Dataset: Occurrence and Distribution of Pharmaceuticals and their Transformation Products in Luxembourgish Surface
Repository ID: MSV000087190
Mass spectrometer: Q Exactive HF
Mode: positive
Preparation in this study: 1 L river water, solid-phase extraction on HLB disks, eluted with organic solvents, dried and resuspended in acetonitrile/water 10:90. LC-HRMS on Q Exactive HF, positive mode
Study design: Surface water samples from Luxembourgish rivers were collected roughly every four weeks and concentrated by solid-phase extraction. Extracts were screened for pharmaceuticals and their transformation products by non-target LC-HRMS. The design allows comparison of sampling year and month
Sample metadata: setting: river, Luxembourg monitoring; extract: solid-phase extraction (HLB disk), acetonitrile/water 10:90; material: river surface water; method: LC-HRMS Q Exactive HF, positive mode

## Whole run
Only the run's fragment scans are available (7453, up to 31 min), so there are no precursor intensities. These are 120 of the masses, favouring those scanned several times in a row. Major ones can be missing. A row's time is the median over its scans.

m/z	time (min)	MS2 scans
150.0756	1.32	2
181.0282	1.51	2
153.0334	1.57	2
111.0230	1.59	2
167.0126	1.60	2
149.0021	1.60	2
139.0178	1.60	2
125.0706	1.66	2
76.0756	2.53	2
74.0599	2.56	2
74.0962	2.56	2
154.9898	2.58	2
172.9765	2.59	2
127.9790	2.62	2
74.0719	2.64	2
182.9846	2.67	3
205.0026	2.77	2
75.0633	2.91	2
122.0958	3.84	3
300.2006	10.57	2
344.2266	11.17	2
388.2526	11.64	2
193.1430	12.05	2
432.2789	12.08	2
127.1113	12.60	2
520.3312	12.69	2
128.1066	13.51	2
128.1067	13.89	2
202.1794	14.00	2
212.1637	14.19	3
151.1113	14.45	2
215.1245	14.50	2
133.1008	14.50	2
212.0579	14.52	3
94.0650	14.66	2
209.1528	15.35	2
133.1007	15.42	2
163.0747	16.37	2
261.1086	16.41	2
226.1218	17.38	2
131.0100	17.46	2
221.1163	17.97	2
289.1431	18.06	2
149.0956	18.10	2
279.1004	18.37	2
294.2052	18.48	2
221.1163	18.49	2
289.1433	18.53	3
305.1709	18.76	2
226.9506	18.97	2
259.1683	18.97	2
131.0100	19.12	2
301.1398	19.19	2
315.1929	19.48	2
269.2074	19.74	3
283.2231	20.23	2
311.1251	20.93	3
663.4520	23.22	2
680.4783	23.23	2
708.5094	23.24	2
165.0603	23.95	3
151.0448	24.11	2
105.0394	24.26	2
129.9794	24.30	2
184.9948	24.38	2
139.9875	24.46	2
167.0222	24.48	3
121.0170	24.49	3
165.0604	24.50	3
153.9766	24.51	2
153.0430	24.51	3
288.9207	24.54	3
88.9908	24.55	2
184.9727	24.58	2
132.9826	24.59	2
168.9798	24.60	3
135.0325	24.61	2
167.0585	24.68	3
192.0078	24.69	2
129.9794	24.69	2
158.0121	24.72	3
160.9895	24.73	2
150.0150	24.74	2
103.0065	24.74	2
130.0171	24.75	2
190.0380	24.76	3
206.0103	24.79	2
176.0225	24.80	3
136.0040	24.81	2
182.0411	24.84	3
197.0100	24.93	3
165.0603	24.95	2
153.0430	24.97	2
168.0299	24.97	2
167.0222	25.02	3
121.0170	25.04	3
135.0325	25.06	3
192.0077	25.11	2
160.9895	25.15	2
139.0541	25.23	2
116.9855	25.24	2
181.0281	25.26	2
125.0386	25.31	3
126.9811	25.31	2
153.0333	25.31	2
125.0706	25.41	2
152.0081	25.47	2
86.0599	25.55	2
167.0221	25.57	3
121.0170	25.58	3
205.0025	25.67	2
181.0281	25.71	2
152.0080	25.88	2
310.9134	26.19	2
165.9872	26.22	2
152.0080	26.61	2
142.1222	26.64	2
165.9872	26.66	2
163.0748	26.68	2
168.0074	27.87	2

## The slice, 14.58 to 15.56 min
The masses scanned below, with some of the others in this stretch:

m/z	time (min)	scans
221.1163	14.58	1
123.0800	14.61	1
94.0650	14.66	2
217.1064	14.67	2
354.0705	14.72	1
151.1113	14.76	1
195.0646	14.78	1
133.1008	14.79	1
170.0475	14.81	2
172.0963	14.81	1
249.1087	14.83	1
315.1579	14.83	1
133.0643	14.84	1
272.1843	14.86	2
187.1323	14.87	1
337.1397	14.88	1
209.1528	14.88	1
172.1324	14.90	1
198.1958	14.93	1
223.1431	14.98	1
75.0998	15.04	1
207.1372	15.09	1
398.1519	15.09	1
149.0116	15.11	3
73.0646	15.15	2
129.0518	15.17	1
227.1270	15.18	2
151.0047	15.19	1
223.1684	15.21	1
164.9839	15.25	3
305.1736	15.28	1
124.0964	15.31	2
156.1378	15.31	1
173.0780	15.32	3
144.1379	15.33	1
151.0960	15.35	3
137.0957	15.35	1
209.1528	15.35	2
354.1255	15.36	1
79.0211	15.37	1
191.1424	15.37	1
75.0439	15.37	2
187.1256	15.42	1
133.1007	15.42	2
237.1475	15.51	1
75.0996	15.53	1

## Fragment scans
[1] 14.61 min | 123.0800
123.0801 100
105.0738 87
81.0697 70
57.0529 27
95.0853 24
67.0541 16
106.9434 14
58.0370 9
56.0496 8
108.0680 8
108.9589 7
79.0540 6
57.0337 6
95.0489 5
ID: Neutral losses: CO to 95.0853, C2H2O to 81.0697. Small ions: 95.0853 C7H11+, 95.0489 C6H7O+, 81.0697 C6H9+, 79.0540 C6H7+, 67.0541 C5H7+, 57.0337 C3H5O+, 56.0496 C3H6N+.

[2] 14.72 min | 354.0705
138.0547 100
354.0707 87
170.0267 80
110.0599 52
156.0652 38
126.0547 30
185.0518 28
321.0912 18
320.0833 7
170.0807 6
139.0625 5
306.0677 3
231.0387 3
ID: [M+H]+, C15H13F2N3O3S, C(Sc1nc2ccc(OC(F)F)cc2[nH]1)c1[nH]ccc(=O)c1OC, 4'-O-Demethyl pantoprazole sulfide [level 2].
Assigned peaks: 110.0599 = C6H8NO+; 126.0547 = C6H8NO2+ (piece *c1[nH]ccc(=O)c1OC); 138.0547 = C7H8NO2+ (piece *Cc1[nH]ccc(=O)c1OC); 170.0267 = C7H8NO2S+ (piece *SCc1[nH]ccc(=O)c1OC); 185.0518 = C8H7F2N2O+ (piece *c1nc2ccc(OC(F)F)cc2[nH]1); 306.0677 = C14H10F2N3O3+ loss of CH4S; 320.0833 = C15H12F2N3O3+ loss of H2S; 321.0912 = C15H13F2N3O3+•; 354.0707 = C15H14F2N3O3S+ (precursor)

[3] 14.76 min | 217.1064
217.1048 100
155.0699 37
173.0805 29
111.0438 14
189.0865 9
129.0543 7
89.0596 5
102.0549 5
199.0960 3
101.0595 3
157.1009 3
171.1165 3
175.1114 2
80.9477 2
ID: Small ions: 155.0699 C8H11O3+, 129.0543 C6H9O3+, 111.0438 C6H7O2+, 101.0595 C5H9O2+, 89.0596 C4H9O2+.

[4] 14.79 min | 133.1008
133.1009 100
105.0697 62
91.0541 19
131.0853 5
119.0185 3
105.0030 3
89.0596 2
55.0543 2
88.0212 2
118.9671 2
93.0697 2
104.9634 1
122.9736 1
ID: Ion formula C10H13+; adduct and structure open. Confidence 1.00.
Assigned peaks: 91.0541 = C7H7+ loss of C3H6; 105.0697 = C8H9+ loss of C2H4; 133.1009 = C10H13+ (precursor)

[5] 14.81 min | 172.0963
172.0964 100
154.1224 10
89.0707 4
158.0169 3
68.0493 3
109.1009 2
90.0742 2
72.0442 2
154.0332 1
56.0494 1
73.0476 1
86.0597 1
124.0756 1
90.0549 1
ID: Best ion formula, uncertain: C8H14NO3+. May be an in-source fragment.

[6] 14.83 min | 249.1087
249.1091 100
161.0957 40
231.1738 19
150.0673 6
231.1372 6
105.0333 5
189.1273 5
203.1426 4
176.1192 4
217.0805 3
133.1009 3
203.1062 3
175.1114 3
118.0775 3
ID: Best ion formula, uncertain: C12H18NaO4+. Confidence 0.59.
Assigned peaks: 105.0333 = C7H5O+; 133.1009 = C10H13+; 150.0673 = C9H10O2+•; 161.0957 = C11H13O+; 175.1114 = C12H15O+; 249.1091 = C12H18NaO4+ (precursor)

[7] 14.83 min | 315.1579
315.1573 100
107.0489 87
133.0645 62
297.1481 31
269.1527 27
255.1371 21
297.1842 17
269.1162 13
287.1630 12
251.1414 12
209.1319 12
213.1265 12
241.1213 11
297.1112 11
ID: Ion formula C19H23O4+; adduct and structure open. Confidence 0.98.
Assigned peaks: 107.0489 = C7H7O+; 133.0645 = C9H9O+; 209.1319 = C16H17+; 213.1265 = C15H17O+; 241.1213 = C16H17O2+ loss of C3H6O2; 251.1414 = C18H19O+ loss of CH2O2 + H2O; 255.1371 = C17H19O2+ loss of C2H4O2; 269.1162 = C17H17O3+ loss of C2H6O; 269.1527 = C18H21O2+ loss of CH2O2; 287.1630 = C18H23O3+ loss of CO; 297.1481 = C19H21O3+ loss of H2O; 315.1573 = C19H23O4+ (precursor)

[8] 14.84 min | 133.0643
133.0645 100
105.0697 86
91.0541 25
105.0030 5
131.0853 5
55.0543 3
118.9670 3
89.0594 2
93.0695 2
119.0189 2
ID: Ion formula C9H9O+; adduct and structure open. May be an in-source fragment. Confidence 0.96.
Assigned peaks: 91.0541 = C7H7+ loss of C2H2O; 105.0697 = C8H9+ loss of CO; 133.0645 = C9H9O+ (precursor)

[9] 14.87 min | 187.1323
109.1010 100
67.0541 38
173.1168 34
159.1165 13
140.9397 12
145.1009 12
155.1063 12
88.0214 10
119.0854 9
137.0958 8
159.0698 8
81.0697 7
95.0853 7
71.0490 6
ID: C10H19O3+; most likely C10H18O3 as [M+H]+. No structure assigned. Confidence 0.88.
Assigned peaks: 67.0541 = C5H7+; 71.0490 = C4H7O+; 81.0697 = C6H9+; 95.0853 = C7H11+ loss of C3H8O3; 109.1010 = C8H13+ loss of C2H6O3; 119.0854 = C9H11+; 137.0958 = C9H13O+; 155.1063 = C9H15O2+ loss of CH4O; 173.1168 = C9H17O3+ loss of CH2

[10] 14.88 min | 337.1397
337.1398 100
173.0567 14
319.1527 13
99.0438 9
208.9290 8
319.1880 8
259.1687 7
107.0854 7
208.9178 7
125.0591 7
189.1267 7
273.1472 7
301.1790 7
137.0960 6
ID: Ion formula C19H22NaO4+; adduct and structure open. Another ion of the same compound would help confirm this.

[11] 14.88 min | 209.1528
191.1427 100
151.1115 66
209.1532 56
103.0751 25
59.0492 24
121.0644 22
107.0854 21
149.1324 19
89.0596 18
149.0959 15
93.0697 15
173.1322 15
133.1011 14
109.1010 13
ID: Ion formula C13H21O2+; adduct and structure open. Confidence 1.00.
Assigned peaks: 59.0492 = C3H7O+; 93.0697 = C7H9+; 103.0751 = C5H11O2+; 107.0854 = C8H11+; 109.1010 = C8H13+; 121.0644 = C8H9O+ loss of C5H12O; 133.1011 = C10H13+ loss of C3H8O2; 149.0959 = C10H13O+ loss of C3H8O; 149.1324 = C11H17+ loss of C2H4O2; 151.1115 = C10H15O+ loss of C3H6O; 173.1322 = C13H17+ loss of 2 H2O; 191.1427 = C13H19O+ loss of H2O; 209.1532 = C13H21O2+ (precursor)

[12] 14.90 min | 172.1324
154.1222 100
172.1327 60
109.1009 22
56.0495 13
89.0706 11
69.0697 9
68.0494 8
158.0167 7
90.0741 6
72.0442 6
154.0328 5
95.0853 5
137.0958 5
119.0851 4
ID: C9H18NO2+; most likely C9H17NO2 as [M+H]+. No structure assigned. Confidence 0.73.
Assigned peaks: 56.0495 = C3H6N+; 68.0494 = C4H6N+; 69.0697 = C5H9+; 72.0442 = C3H6NO+; 95.0853 = C7H11+ loss of C2H7NO2; 109.1009 = C8H13+ loss of CH5NO2; 119.0851 = C9H11+ loss of 2 H2O + NH3; 137.0958 = C9H13O+ loss of H2O + NH3; 154.1222 = C9H16NO+ loss of H2O; 172.1327 = C9H18NO2+ (precursor)

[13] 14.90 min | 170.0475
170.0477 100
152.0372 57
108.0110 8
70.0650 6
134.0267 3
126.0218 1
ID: Ion formula C4H12NO4S+; adduct and structure open. Confidence 1.00. Class: Organic sulfonic acids and derivatives.
Assigned peaks: 70.0650 = C4H8N+; 108.0110 = C2H6NO2S+ loss of C2H6O2; 134.0267 = C4H8NO2S+ loss of 2 H2O; 152.0372 = C4H10NO3S+ loss of H2O; 170.0477 = C4H12NO4S+ (precursor)

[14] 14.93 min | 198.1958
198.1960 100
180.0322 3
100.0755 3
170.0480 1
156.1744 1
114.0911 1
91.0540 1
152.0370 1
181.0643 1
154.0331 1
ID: Small ions: 156.1744 C10H22N+.

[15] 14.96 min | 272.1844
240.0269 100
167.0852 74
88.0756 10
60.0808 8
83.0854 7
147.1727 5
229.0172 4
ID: Small ions: 88.0756 C4H10NO+, 83.0854 C6H11+, 60.0808 C3H10N+.

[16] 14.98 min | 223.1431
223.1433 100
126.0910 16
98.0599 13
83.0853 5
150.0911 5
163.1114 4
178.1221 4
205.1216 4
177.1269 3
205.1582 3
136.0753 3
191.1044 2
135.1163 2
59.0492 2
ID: Ion formula C12H19N2O2+; adduct and structure open. Confidence 0.98.
Assigned peaks: 59.0492 = C3H7O+; 83.0853 = C6H11+; 98.0599 = C5H8NO+; 126.0910 = C7H12NO+ loss of C5H7NO; 135.1163 = C10H15+ loss of C2H4N2O2; 136.0753 = C8H10NO+ loss of C4H9NO; 150.0911 = C9H12NO+ loss of C3H7NO; 163.1114 = C11H15O+ loss of CH4N2O; 178.1221 = C11H16NO+ loss of CH3NO; 223.1433 = C12H19N2O2+ (precursor)

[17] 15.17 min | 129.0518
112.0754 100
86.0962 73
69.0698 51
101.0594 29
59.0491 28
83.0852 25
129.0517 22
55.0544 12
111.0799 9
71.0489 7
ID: Small ions: 59.0491 C3H7O+.

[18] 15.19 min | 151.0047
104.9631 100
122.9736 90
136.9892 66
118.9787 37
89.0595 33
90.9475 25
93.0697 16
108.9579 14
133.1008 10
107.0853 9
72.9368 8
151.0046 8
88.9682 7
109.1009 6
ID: Reads as inorganic or metal-containing ion. Confidence 0.80.

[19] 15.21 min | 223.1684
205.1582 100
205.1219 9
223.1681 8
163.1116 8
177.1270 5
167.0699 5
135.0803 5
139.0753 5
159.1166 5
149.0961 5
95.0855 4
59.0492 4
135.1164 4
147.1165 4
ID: C14H23O2+; most likely C14H22O2 as [M+H]+. No structure assigned. Confidence 0.83.
Assigned peaks: 59.0492 = C3H7O+; 95.0855 = C7H11+; 135.0803 = C9H11O+ loss of C5H12O; 139.0753 = C8H11O2+ loss of C6H12; 149.0961 = C10H13O+ loss of C4H10O; 159.1166 = C12H15+; 163.1116 = C11H15O+ loss of C3H8O; 177.1270 = C12H17O+ loss of C2H6O; 205.1582 = C14H21O+ loss of H2O; 223.1681 = C14H23O2+ (precursor)

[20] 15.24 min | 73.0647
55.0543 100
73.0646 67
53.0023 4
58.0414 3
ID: C4H9O+; most likely C4H8O as [M+H]+. No structure assigned. Confidence 0.95. Class: Organooxygen compounds.
Assigned peaks: 55.0543 = C4H7+ loss of H2O; 73.0646 = C4H9O+ (precursor)
Possible structures for C4H8O [M+H]+ (probability): 47% Butanone, CCC(C)=O; 11% 2-methylpropanal, CC(C)C=O; 42% something else

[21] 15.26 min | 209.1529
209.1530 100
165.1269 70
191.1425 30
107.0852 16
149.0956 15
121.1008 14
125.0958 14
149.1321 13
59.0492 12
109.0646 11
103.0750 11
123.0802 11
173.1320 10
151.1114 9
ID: Ion formula C13H21O2+; adduct and structure open. Confidence 1.00.
Assigned peaks: 59.0492 = C3H7O+; 103.0750 = C5H11O2+; 107.0852 = C8H11+; 109.0646 = C7H9O+; 121.1008 = C9H13+ loss of C4H8O2; 123.0802 = C8H11O+ loss of C5H10O; 125.0958 = C8H13O+ loss of C5H8O; 149.0956 = C10H13O+ loss of C3H8O; 149.1321 = C11H17+ loss of C2H4O2; 151.1114 = C10H15O+ loss of C3H6O; 165.1269 = C11H17O+ loss of C2H4O; 173.1320 = C13H17+ loss of 2 H2O; 191.1425 = C13H19O+ loss of H2O; 209.1530 = C13H21O2+ (precursor)

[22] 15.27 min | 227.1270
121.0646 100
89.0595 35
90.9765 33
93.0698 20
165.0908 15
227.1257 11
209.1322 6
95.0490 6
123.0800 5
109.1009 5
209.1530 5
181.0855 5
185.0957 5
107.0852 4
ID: Tentatively 2-[2-(2-phenoxyethoxy)ethoxy]ethanol, OCCOCCOCCOc1ccccc1 (C12H18O4, [M+H]+). Confidence 0.58.
Assigned peaks: 89.0595 = C4H9O2+; 93.0698 = C7H9+; 95.0490 = C6H7O+; 107.0852 = C8H11+; 109.1009 = C8H13+; 121.0646 = C8H9O+; 123.0800 = C8H11O+; 165.0908 = C10H13O2+ loss of C2H6O2; 181.0855 = C10H13O3+ loss of C2H6O; 227.1257 = C12H19O4+ (precursor)
Possible structures for C12H18O4 [M+H]+ (probability): 58% 2-[2-(2-phenoxyethoxy)ethoxy]ethanol, OCCOCCOCCOc1ccccc1; 5% 2-[1-(2-phenoxyethoxy)ethoxy]ethanol, CC(OCCO)OCCOc1ccccc1; 37% something else

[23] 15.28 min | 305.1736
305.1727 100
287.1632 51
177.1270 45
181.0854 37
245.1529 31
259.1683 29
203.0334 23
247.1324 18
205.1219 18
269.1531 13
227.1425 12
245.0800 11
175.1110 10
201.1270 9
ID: Ion formula C18H25O4+; adduct and structure open. Confidence 1.00.
Assigned peaks: 175.1110 = C12H15O+; 177.1270 = C12H17O+; 181.0854 = C10H13O3+; 201.1270 = C14H17O+; 205.1219 = C13H17O2+; 227.1425 = C16H19O+ loss of C2H6O3; 245.1529 = C16H21O2+ loss of C2H4O2; 247.1324 = C15H19O3+ loss of C3H6O; 259.1683 = C17H23O2+ loss of CH2O2; 269.1531 = C18H21O2+ loss of 2 H2O; 287.1632 = C18H23O3+ loss of H2O; 305.1727 = C18H25O4+ (precursor)

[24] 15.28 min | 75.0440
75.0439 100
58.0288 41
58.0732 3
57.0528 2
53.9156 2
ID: Best ion formula, uncertain: C3H7O2+.

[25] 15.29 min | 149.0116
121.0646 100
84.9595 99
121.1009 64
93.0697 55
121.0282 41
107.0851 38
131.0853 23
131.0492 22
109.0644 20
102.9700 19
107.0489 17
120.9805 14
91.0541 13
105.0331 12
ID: Neutral losses: C2H4 to 120.9805, C2H6O to 102.9700.

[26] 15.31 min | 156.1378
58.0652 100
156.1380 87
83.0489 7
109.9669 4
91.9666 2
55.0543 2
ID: [M+H]+ of C9H17NO; probably Triacetonamine, CC1(C)CC(=O)CC(C)(C)N1 or a near isomer. Confidence 0.72.
Assigned peaks: 58.0652 = C3H8N+ loss of C6H10O; 83.0489 = C5H7O+ loss of C4H11N; 156.1380 = C9H18NO+ (precursor)
Possible structures for C9H17NO [M+H]+ (probability): 46% Triacetonamine, CC1(C)CC(=O)CC(C)(C)N1; 54% something else

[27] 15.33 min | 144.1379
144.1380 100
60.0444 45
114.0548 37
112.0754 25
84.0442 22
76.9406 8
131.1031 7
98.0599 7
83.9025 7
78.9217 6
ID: Ion formula C8H18NO+; adduct and structure open. A better scan would help confirm this.

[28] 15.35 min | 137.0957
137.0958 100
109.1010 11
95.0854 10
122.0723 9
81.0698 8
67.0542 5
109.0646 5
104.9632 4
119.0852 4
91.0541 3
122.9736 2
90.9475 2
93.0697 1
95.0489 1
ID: Ion formula C9H13O+; adduct and structure open. Confidence 1.00.
Assigned peaks: 67.0542 = C5H7+ loss of C4H6O; 81.0698 = C6H9+ loss of C3H4O; 91.0541 = C7H7+ loss of C2H6O; 93.0697 = C7H9+ loss of C2H4O; 95.0489 = C6H7O+ loss of C3H6; 95.0854 = C7H11+ loss of C2H2O; 109.0646 = C7H9O+ loss of C2H4; 109.1010 = C8H13+ loss of CO; 119.0852 = C9H11+ loss of H2O; 122.0723 = C8H10O+•; 137.0958 = C9H13O+ (precursor)

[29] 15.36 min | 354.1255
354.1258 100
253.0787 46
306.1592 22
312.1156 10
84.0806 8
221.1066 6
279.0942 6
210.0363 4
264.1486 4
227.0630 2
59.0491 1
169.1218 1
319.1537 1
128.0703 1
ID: C19H20N3O2S+; most likely C19H19N3O2S as [M+H]+. No structure assigned. Confidence 0.96. Class: Benzothiazepines.
Assigned peaks: 84.0806 = C5H10N+; 210.0363 = C13H8NS+; 221.1066 = C15H13N2+; 227.0630 = C13H11N2S+; 253.0787 = C15H13N2S+; 264.1486 = C17H18N3+ loss of C2H2O2S; 279.0942 = C17H15N2S+ loss of C2H5NO2; 306.1592 = C19H20N3O+ loss of OS; 312.1156 = C17H18N3OS+ loss of C2H2O; 354.1258 = C19H20N3O2S+ (precursor)
Possible structures for C19H19N3O2S [M+H]+ (probability): 22% O=C(O)CN1CCN(C2=Nc3ccccc3Sc3ccccc32)CC1 (in silico); 78% something else

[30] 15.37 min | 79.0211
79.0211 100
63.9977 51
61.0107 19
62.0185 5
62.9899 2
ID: Best structure, with high confidence: Dimethyl sulfoxide, C[S+](C)[O-] (C2H6OS, [M+H]+). Confidence 0.90.
Assigned peaks: 61.0107 = C2H5S+ loss of H2O; 79.0211 = C2H7OS+ (precursor)
Possible structures for C2H6OS [M+H]+ (probability): 90% Dimethyl sulfoxide, C[S+](C)[O-]; 10% something else

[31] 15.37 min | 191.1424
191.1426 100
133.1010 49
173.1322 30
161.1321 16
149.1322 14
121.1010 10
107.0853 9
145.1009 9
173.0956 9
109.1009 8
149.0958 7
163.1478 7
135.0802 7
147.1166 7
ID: Ion formula C13H19O+; adduct and structure open. Confidence 1.00.
Assigned peaks: 107.0853 = C8H11+ loss of C5H8O; 109.1009 = C8H13+ loss of C5H6O; 121.1010 = C9H13+ loss of C4H6O; 133.1010 = C10H13+ loss of C3H6O; 135.0802 = C9H11O+ loss of C4H8; 145.1009 = C11H13+ loss of C2H6O; 147.1166 = C11H15+ loss of C2H4O; 149.0958 = C10H13O+ loss of C3H6; 149.1322 = C11H17+ loss of C2H2O; 161.1321 = C12H17+ loss of CH2O; 163.1478 = C12H19+ loss of CO; 173.1322 = C13H17+ loss of H2O; 191.1426 = C13H19O+ (precursor)

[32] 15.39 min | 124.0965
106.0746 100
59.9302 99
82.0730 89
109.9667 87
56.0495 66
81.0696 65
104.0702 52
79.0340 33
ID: Best ion formula, uncertain: C4H14NO3+. A better scan would help confirm this.

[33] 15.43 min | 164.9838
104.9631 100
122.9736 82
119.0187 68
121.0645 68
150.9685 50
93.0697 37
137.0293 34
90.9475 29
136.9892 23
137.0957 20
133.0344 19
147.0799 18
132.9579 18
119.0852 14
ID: Reads as iron adduct ion (FeC3H9O4+). A better scan would help confirm this. Confidence 0.95.

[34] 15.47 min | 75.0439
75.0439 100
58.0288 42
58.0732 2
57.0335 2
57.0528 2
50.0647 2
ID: C3H7O2+; most likely C3H6O2 as [M+H]+. No structure assigned.

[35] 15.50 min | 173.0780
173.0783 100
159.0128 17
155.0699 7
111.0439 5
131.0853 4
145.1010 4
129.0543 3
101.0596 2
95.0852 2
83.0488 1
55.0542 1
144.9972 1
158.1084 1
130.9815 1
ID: Small ions: 129.0543 C6H9O3+, 101.0596 C5H9O2+.

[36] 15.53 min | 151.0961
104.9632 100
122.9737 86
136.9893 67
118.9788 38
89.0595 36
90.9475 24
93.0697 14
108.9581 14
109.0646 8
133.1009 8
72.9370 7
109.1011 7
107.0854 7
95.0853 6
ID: C6H15O4+; most likely C6H14O4 as [M+H]+. No structure assigned. Much of the strong signal is not assigned to this ion.

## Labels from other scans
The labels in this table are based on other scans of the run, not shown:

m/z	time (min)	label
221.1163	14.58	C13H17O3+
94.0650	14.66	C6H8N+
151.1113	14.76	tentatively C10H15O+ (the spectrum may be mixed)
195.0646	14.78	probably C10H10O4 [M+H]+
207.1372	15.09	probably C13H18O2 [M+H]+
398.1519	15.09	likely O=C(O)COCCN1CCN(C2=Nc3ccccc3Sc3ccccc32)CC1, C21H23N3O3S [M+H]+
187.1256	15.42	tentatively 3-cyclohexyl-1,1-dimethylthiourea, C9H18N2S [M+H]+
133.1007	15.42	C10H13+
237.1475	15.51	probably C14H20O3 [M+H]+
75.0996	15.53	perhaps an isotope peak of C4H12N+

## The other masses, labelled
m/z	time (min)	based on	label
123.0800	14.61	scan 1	no label
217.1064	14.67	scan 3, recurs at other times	no label (perhaps background, or a peak's tail)
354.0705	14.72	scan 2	putatively 4'-O-Demethyl pantoprazole sulfide, C15H13F2N3O3S [M+H]+
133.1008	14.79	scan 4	C10H13+
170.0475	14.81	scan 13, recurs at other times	C4H12NO4S+ (perhaps background, or a peak's tail)
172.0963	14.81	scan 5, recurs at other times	tentatively C8H14NO3+ (perhaps background, or a peak's tail)
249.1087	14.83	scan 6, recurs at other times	tentatively C12H18NaO4+ (perhaps background, or a peak's tail)
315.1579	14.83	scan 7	C19H23O4+
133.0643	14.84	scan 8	probably C9H9O+
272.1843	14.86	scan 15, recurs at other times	no label (perhaps background, or a peak's tail)
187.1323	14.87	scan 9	probably C10H18O3 [M+H]+
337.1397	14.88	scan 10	probably C19H22NaO4+
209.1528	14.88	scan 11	C13H21O2+
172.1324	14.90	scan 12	probably C9H17NO2 [M+H]+
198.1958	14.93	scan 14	no label
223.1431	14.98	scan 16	C12H19N2O2+
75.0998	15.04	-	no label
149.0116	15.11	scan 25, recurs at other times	no label (perhaps background, or a peak's tail)
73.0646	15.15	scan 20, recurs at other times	probably C4H8O [M+H]+ (perhaps background, or a peak's tail)
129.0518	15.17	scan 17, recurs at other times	no label (perhaps background, or a peak's tail)
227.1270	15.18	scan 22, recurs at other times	tentatively 2-[2-(2-phenoxyethoxy)ethoxy]ethanol, C12H18O4 [M+H]+, usually a lab contaminant (perhaps background, or a peak's tail)
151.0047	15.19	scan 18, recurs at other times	probably an inorganic or metal-containing ion (perhaps background, or a peak's tail)
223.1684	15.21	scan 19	probably C14H22O2 [M+H]+
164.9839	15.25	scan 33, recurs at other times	probably an iron adduct ion (perhaps background, or a peak's tail)
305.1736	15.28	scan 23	C18H25O4+
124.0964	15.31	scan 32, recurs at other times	tentatively C4H14NO3+ (perhaps background, or a peak's tail)
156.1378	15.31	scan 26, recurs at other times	likely Triacetonamine or an isomer, C9H17NO [M+H]+, usually a lab contaminant (perhaps background, or a peak's tail)
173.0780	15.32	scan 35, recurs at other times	no label (perhaps background, or a peak's tail)
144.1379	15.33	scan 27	probably C8H18NO+
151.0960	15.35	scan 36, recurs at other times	probably C6H14O4 [M+H]+ (the spectrum may be mixed) (perhaps background, or a peak's tail)
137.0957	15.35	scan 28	C9H13O+
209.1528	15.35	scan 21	C13H21O2+
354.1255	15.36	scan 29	probably C19H19N3O2S [M+H]+
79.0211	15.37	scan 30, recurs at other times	Dimethyl sulfoxide, C2H6OS [M+H]+, usually a lab contaminant (perhaps background, or a peak's tail)
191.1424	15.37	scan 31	C13H19O+
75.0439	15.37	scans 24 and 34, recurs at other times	probably C3H6O2 [M+H]+ (perhaps background, or a peak's tail)